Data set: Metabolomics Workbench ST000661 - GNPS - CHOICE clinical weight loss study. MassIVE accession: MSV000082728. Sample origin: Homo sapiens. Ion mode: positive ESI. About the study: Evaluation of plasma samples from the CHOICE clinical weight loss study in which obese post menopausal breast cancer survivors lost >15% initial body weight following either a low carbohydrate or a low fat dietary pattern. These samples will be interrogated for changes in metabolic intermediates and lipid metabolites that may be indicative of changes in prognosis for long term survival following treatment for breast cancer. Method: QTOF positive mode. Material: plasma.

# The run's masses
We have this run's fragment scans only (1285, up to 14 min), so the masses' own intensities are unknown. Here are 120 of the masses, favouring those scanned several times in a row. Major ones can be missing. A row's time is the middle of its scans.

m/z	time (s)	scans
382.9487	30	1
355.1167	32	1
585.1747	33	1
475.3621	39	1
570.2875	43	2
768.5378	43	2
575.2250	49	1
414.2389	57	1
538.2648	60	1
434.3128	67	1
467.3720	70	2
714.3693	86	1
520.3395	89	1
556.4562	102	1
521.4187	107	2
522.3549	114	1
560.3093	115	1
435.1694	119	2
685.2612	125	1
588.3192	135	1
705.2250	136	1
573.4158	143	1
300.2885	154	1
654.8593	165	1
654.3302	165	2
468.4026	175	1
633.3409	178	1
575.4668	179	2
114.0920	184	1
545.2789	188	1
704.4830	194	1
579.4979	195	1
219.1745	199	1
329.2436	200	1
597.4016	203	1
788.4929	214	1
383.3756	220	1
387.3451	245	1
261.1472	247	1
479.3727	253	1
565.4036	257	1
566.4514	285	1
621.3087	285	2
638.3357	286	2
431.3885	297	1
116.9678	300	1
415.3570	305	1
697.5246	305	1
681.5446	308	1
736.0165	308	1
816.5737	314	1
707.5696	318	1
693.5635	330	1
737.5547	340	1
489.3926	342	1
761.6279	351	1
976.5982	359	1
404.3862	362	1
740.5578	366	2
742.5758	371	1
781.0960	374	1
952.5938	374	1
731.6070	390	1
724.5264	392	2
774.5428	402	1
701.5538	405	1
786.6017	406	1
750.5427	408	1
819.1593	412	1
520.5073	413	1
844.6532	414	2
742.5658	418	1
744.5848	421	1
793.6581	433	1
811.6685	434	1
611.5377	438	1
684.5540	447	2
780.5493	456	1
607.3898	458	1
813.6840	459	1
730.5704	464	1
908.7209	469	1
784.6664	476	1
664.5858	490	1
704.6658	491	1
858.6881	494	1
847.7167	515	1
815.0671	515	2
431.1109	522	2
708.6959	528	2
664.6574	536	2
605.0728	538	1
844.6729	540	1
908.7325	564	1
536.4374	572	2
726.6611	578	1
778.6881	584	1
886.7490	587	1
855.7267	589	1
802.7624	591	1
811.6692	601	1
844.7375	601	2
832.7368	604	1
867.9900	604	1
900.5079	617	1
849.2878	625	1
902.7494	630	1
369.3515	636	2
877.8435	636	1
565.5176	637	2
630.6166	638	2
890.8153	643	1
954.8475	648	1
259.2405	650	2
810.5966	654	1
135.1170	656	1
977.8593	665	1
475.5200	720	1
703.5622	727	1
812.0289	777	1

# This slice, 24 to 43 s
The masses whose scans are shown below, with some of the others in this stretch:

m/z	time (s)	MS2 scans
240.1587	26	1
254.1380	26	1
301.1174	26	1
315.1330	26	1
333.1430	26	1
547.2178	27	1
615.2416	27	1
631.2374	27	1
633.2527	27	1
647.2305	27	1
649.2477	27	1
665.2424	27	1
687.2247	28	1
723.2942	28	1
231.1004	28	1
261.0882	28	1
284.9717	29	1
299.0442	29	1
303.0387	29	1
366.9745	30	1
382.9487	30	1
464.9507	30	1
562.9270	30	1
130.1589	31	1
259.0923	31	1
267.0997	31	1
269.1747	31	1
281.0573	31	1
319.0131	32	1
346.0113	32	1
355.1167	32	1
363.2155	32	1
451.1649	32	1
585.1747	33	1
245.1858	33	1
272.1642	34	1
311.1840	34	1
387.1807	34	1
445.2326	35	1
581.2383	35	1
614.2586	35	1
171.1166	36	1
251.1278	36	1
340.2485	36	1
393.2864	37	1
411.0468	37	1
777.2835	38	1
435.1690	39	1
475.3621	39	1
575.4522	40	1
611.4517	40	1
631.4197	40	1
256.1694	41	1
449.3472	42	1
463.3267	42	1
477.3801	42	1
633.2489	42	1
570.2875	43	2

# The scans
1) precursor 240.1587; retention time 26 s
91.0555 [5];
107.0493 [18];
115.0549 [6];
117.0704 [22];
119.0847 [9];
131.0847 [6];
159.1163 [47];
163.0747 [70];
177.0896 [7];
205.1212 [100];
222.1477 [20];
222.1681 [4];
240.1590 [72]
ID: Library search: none. Formula: undetermined. Precursor loses H2O to 222.1477, H2O + NH3 to 205.1212. Small ions: 107.0493 C7H7O+.

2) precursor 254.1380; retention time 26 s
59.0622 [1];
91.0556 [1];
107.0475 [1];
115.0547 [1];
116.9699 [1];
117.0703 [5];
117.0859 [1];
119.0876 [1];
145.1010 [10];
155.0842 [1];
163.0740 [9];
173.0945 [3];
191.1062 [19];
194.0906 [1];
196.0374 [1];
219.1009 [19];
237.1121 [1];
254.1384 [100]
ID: Best structure, with high confidence: Ibuprofen carboxy acid, CC(Cc1ccc(C(C)C(=O)O)cc1)C(=O)O (C13H16O4, [M+NH4]+). (p = 0.98).
Assigned peaks:
- 115.0547 C9H7+
- 117.0703 C9H9+
- 145.1010 C11H13+
- 191.1062 C12H15O2+ loss of CH5NO2
- 219.1009 C13H15O3+ loss of H2O + NH3
- 254.1384 precursor
Possible structures for C13H16O4 [M+NH4]+ (probability):
- Ibuprofen carboxy acid, CC(Cc1ccc(C(C)C(=O)O)cc1)C(=O)O 0.98
- something else 0.02

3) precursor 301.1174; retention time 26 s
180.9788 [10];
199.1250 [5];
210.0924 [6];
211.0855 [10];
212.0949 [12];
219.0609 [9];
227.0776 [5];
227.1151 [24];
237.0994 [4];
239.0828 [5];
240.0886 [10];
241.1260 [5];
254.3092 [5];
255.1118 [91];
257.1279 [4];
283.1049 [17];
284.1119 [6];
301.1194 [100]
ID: The ion is C16H17N2O4+. Possibly formed in the source. (p = 1.00).
Assigned peaks:
- 210.0924 C14H12NO+ loss of C2H5NO3
- 212.0949 C13H12N2O+•
- 239.0828 C14H11N2O2+ loss of C2H6O2
- 240.0886 C14H12N2O2+•
- 255.1118 C15H15N2O2+ loss of CH2O2
- 257.1279 C15H17N2O2+ loss of CO2
- 301.1194 precursor

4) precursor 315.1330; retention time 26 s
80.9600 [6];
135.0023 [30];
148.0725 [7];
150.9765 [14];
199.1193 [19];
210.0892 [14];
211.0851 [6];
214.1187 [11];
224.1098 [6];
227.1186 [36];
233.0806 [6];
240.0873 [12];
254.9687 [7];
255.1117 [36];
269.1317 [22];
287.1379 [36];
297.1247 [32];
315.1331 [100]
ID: The ion is C17H19N2O4+. A better scan would help confirm this.

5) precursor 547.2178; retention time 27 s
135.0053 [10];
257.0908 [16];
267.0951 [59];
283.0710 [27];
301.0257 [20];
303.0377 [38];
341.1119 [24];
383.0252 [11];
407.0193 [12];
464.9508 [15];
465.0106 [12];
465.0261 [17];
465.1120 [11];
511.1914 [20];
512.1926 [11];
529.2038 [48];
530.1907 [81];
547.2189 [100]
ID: Ion formula probably C29H31N4O7+. A better scan would help confirm this. (p = 0.87).
Assigned peaks:
- 257.0908 C11H15NO6+•
- 267.0951 C7H15N4O7+
- 283.0710 C15H11N2O4+
- 341.1119 C18H17N2O5+
- 530.1907 C29H28N3O7+ loss of NH3
- 547.2189 precursor

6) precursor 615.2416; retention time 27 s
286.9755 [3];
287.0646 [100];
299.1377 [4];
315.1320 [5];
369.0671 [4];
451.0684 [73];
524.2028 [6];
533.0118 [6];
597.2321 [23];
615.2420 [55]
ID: Ion C33H35N4O8+, likely [M+H]+ of C33H34N4O8; structure open. A better scan would help confirm this. (p = 0.75).
Assigned peaks:
- 287.0646 C11H13NO8+•
- 524.2028 C27H30N3O8+ loss of C6H5N
- 597.2321 C33H33N4O7+ loss of H2O
- 615.2420 precursor

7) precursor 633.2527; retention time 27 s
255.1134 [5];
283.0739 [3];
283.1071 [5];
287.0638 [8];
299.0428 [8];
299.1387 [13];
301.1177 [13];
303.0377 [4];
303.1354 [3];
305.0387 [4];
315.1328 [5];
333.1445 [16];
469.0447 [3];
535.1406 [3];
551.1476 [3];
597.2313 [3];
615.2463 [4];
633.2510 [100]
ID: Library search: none. Formula: undetermined. Precursor loses 2 H2O to 597.2313.

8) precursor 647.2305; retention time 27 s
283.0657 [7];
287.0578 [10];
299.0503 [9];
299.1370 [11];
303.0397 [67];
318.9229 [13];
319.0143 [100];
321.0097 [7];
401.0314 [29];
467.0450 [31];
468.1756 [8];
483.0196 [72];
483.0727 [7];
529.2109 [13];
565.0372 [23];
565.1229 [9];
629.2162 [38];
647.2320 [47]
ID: Ion formula probably C30H40NaO14+.

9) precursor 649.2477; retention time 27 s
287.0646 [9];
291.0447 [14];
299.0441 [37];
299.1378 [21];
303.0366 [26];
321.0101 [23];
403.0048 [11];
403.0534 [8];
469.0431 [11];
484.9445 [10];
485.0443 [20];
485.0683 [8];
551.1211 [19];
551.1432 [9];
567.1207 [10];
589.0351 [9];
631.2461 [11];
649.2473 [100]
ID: Ion formula probably C33H37N4O10+. A better scan would help confirm this. (p = 0.65).
Assigned peaks:
- 287.0646 C11H13NO8+•
- 299.1378 C14H21NO6+•
- 303.0366 C12H7N4O6+
- 403.0534 C16H11N4O9+
- 551.1432 C26H23N4O10+ loss of C7H14
- 649.2473 precursor

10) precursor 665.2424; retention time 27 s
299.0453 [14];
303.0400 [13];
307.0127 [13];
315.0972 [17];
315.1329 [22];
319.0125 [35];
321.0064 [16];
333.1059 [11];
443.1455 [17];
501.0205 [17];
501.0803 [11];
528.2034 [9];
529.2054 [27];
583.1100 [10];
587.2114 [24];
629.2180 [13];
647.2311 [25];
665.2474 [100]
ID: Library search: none. Formula: undetermined.

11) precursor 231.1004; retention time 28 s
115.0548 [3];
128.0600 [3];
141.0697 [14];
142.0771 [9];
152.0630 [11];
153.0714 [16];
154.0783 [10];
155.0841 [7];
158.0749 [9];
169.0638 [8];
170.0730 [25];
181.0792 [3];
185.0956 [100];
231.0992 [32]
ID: Ion C14H15O3+, likely [M+H]+ of C14H14O3; structure open. (p = 0.98).
Assigned peaks:
- 141.0697 C11H9+ loss of C3H6O3
- 152.0630 C12H8+•
- 170.0730 C12H10O+•
- 185.0956 C13H13O+ loss of CH2O2
- 231.0992 precursor

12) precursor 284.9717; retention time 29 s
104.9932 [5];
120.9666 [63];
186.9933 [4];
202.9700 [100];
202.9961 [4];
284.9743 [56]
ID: Reads as inorganic or metal-containing ion. (p = 0.80)

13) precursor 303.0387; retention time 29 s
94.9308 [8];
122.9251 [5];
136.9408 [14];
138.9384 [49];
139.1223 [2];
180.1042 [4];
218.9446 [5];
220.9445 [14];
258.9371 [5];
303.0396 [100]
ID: Reads as inorganic or metal-containing ion. (p = 0.80)

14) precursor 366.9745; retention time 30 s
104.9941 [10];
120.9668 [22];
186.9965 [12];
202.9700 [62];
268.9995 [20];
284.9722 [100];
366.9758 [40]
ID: Reads as inorganic or metal-containing ion. (p = 0.80)

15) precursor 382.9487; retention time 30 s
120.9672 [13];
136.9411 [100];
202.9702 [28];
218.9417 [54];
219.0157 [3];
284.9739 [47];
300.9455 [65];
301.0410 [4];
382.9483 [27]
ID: Reads as inorganic or metal-containing ion. (p = 0.80)

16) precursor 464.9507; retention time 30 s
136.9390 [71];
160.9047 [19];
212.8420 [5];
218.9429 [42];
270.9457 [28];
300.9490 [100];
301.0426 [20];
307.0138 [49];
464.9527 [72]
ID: Reads as inorganic or metal-containing ion. (p = 0.80)

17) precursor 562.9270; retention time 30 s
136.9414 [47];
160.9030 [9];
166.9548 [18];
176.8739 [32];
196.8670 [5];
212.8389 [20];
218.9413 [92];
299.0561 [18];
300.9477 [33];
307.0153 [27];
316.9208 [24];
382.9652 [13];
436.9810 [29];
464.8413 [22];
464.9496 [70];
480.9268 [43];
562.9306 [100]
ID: Reads as inorganic or metal-containing ion. (p = 0.65)

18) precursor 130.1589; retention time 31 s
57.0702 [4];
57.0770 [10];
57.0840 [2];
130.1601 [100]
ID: The ion is C8H20N+.

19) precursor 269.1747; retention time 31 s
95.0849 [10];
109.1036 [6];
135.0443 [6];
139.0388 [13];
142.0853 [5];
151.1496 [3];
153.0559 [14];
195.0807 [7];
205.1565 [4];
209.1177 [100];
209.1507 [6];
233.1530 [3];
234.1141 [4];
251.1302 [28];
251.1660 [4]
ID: Ion formula probably C15H25O4+. This spectrum alone may not be enough to confirm it. (p = 0.69).
Assigned peaks:
- 95.0849 C7H11+
- 135.0443 C8H7O2+
- 139.0388 C7H7O3+
- 209.1177 C12H17O3+ loss of C3H8O

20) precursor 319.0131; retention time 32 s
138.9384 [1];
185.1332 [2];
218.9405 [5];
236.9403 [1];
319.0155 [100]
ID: Reads as inorganic or metal-containing ion. (p = 0.65)

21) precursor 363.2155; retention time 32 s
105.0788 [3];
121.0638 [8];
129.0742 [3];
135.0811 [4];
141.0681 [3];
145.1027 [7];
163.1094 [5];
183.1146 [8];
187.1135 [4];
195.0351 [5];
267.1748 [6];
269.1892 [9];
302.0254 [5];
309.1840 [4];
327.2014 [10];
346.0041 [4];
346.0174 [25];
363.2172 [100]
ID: Ion formula probably C21H31O5+.

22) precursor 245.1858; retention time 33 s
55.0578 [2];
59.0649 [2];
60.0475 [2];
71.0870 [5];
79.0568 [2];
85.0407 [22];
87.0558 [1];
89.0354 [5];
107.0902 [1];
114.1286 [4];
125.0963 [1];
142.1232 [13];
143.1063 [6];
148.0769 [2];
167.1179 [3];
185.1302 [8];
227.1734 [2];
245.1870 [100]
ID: Ion formula probably C12H25N2O3+.

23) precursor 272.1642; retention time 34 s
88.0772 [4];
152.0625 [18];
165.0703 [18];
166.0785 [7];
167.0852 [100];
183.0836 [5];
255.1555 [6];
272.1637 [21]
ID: C17H21NO2, seen as [M+H]+. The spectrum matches Diphenhydramine-N-oxide, C[N+](C)([O-])CCOC(c1ccccc1)c1ccccc1 (MSI level 2).
Assigned peaks:
- 152.0625 C12H8+•
- 167.0852 C13H11+
- 272.1637 precursor

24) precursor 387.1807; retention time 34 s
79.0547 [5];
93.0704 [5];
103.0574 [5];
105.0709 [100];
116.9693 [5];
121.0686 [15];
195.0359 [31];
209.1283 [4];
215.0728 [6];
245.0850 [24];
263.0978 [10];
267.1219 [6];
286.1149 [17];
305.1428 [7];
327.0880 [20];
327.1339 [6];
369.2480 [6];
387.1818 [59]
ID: The ion is C22H27O6+. A better scan would help confirm this.

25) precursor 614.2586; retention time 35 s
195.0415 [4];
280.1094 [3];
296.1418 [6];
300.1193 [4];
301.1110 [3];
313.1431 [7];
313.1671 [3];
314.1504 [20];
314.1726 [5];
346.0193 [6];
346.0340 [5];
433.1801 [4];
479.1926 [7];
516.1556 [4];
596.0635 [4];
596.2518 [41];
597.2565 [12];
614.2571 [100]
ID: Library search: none. Formula candidates: C32H40NO11+ 0.78; C27H45NNaO11S+ 0.11. If right, neutral C32H39NO11, [M+H]+. If C32H40NO11+: assigned ions: 596.2518 C32H38NO10+, 479.1926 C24H31O10+, 433.1801 C30H25O3+, 346.0193 C15H8NO9+, 313.1431 C19H21O4+.

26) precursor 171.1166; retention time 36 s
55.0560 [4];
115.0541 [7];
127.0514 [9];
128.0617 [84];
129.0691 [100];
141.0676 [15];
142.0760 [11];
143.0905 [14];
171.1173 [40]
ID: Ion formula probably C13H15+. This spectrum alone may not be enough to confirm it. (p = 0.84).
Assigned peaks:
- 115.0541 C9H7+ loss of C4H8
- 128.0617 C10H8+•
- 129.0691 C10H9+ loss of C3H6
- 171.1173 precursor

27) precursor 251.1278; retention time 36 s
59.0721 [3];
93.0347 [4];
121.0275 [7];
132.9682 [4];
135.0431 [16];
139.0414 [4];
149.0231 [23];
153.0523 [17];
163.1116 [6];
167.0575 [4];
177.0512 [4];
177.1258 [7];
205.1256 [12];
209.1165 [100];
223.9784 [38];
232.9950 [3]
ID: Ion C14H19O4+, likely [M+H]+ of C14H18O4; structure open. A better scan would help confirm this. (p = 0.77).
Assigned peaks:
- 149.0231 C8H5O3+
- 163.1116 C11H15O+ loss of C3H4O3
- 209.1165 C12H17O3+ loss of C2H2O
Possible structures (probability):
- CCCCCc1oc(CCC(=O)O)c(C(=O)O)c1C as [M+H-H2O]+ 0.15
- (5-methoxy-2,2-dimethyl-3,4-dihydrochromen-7-yl) acetate, COc1cc(OC(C)=O)cc2c1CCC(C)(C)O2 as [M+H]+ 0.05
- (7-methoxy-2,2-dimethyl-3,4-dihydrochromen-6-yl) acetate, COc1cc2c(cc1OC(C)=O)CCC(C)(C)O2 as [M+H]+ 0.04
- Trichorin B, COc1ccc(C=C(C)C)c(OC(C)=O)c1OC as [M+H]+ 0.03
- something else 0.73

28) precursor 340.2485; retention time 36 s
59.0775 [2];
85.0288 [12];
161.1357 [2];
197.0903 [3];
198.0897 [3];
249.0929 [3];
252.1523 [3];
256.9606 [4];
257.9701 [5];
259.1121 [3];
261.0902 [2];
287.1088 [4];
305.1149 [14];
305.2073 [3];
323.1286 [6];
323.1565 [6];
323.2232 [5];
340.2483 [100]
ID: Ion formula probably C19H34NO4+. A better scan would help confirm this.

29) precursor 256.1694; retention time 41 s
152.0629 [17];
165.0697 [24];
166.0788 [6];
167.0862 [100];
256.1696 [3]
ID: The ion is C17H22NO+. (p = 1.00). Class: Benzene and substituted derivatives.
Assigned peaks:
- 152.0629 C12H8+•
- 167.0862 C13H11+ loss of C4H11NO
- 256.1696 precursor

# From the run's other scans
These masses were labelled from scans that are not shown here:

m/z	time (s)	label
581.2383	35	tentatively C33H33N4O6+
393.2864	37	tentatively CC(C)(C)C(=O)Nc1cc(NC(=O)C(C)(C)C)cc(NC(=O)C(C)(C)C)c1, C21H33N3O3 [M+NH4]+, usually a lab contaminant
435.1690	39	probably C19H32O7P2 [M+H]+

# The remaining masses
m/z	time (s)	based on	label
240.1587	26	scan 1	unknown
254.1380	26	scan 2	Ibuprofen carboxy acid, C13H16O4 [M+NH4]+
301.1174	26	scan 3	C16H17N2O4+
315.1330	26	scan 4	probably C17H19N2O4+
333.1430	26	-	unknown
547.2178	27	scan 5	tentatively C29H31N4O7+
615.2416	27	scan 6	probably C33H34N4O8 [M+H]+
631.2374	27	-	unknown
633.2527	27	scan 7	unknown
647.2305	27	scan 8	tentatively C30H40NaO14+
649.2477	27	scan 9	tentatively C33H37N4O10+
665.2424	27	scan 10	unknown
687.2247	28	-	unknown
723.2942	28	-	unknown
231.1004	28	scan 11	probably C14H14O3 [M+H]+
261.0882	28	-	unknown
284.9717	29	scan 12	probably an inorganic or metal-containing ion
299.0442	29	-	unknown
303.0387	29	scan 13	probably an inorganic or metal-containing ion
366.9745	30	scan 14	probably an inorganic or metal-containing ion
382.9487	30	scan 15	probably an inorganic or metal-containing ion
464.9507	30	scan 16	probably an inorganic or metal-containing ion
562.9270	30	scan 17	probably an inorganic or metal-containing ion
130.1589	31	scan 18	probably C8H20N+
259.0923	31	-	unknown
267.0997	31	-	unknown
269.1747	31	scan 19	tentatively C15H25O4+
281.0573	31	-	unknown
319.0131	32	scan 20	probably an inorganic or metal-containing ion
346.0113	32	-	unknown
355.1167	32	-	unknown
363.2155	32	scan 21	tentatively C21H31O5+
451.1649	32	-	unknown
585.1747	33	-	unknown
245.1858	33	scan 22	tentatively C12H25N2O3+
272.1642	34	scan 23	putatively Diphenhydramine-N-oxide, C17H21NO2 [M+H]+
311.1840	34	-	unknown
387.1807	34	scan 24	probably C22H27O6+
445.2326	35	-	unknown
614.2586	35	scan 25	unknown
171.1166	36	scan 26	tentatively C13H15+
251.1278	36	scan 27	probably C14H18O4 [M+H]+
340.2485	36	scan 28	tentatively C19H34NO4+
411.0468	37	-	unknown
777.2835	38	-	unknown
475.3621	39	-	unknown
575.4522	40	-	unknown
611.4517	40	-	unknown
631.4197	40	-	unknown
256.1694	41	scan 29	C17H22NO+
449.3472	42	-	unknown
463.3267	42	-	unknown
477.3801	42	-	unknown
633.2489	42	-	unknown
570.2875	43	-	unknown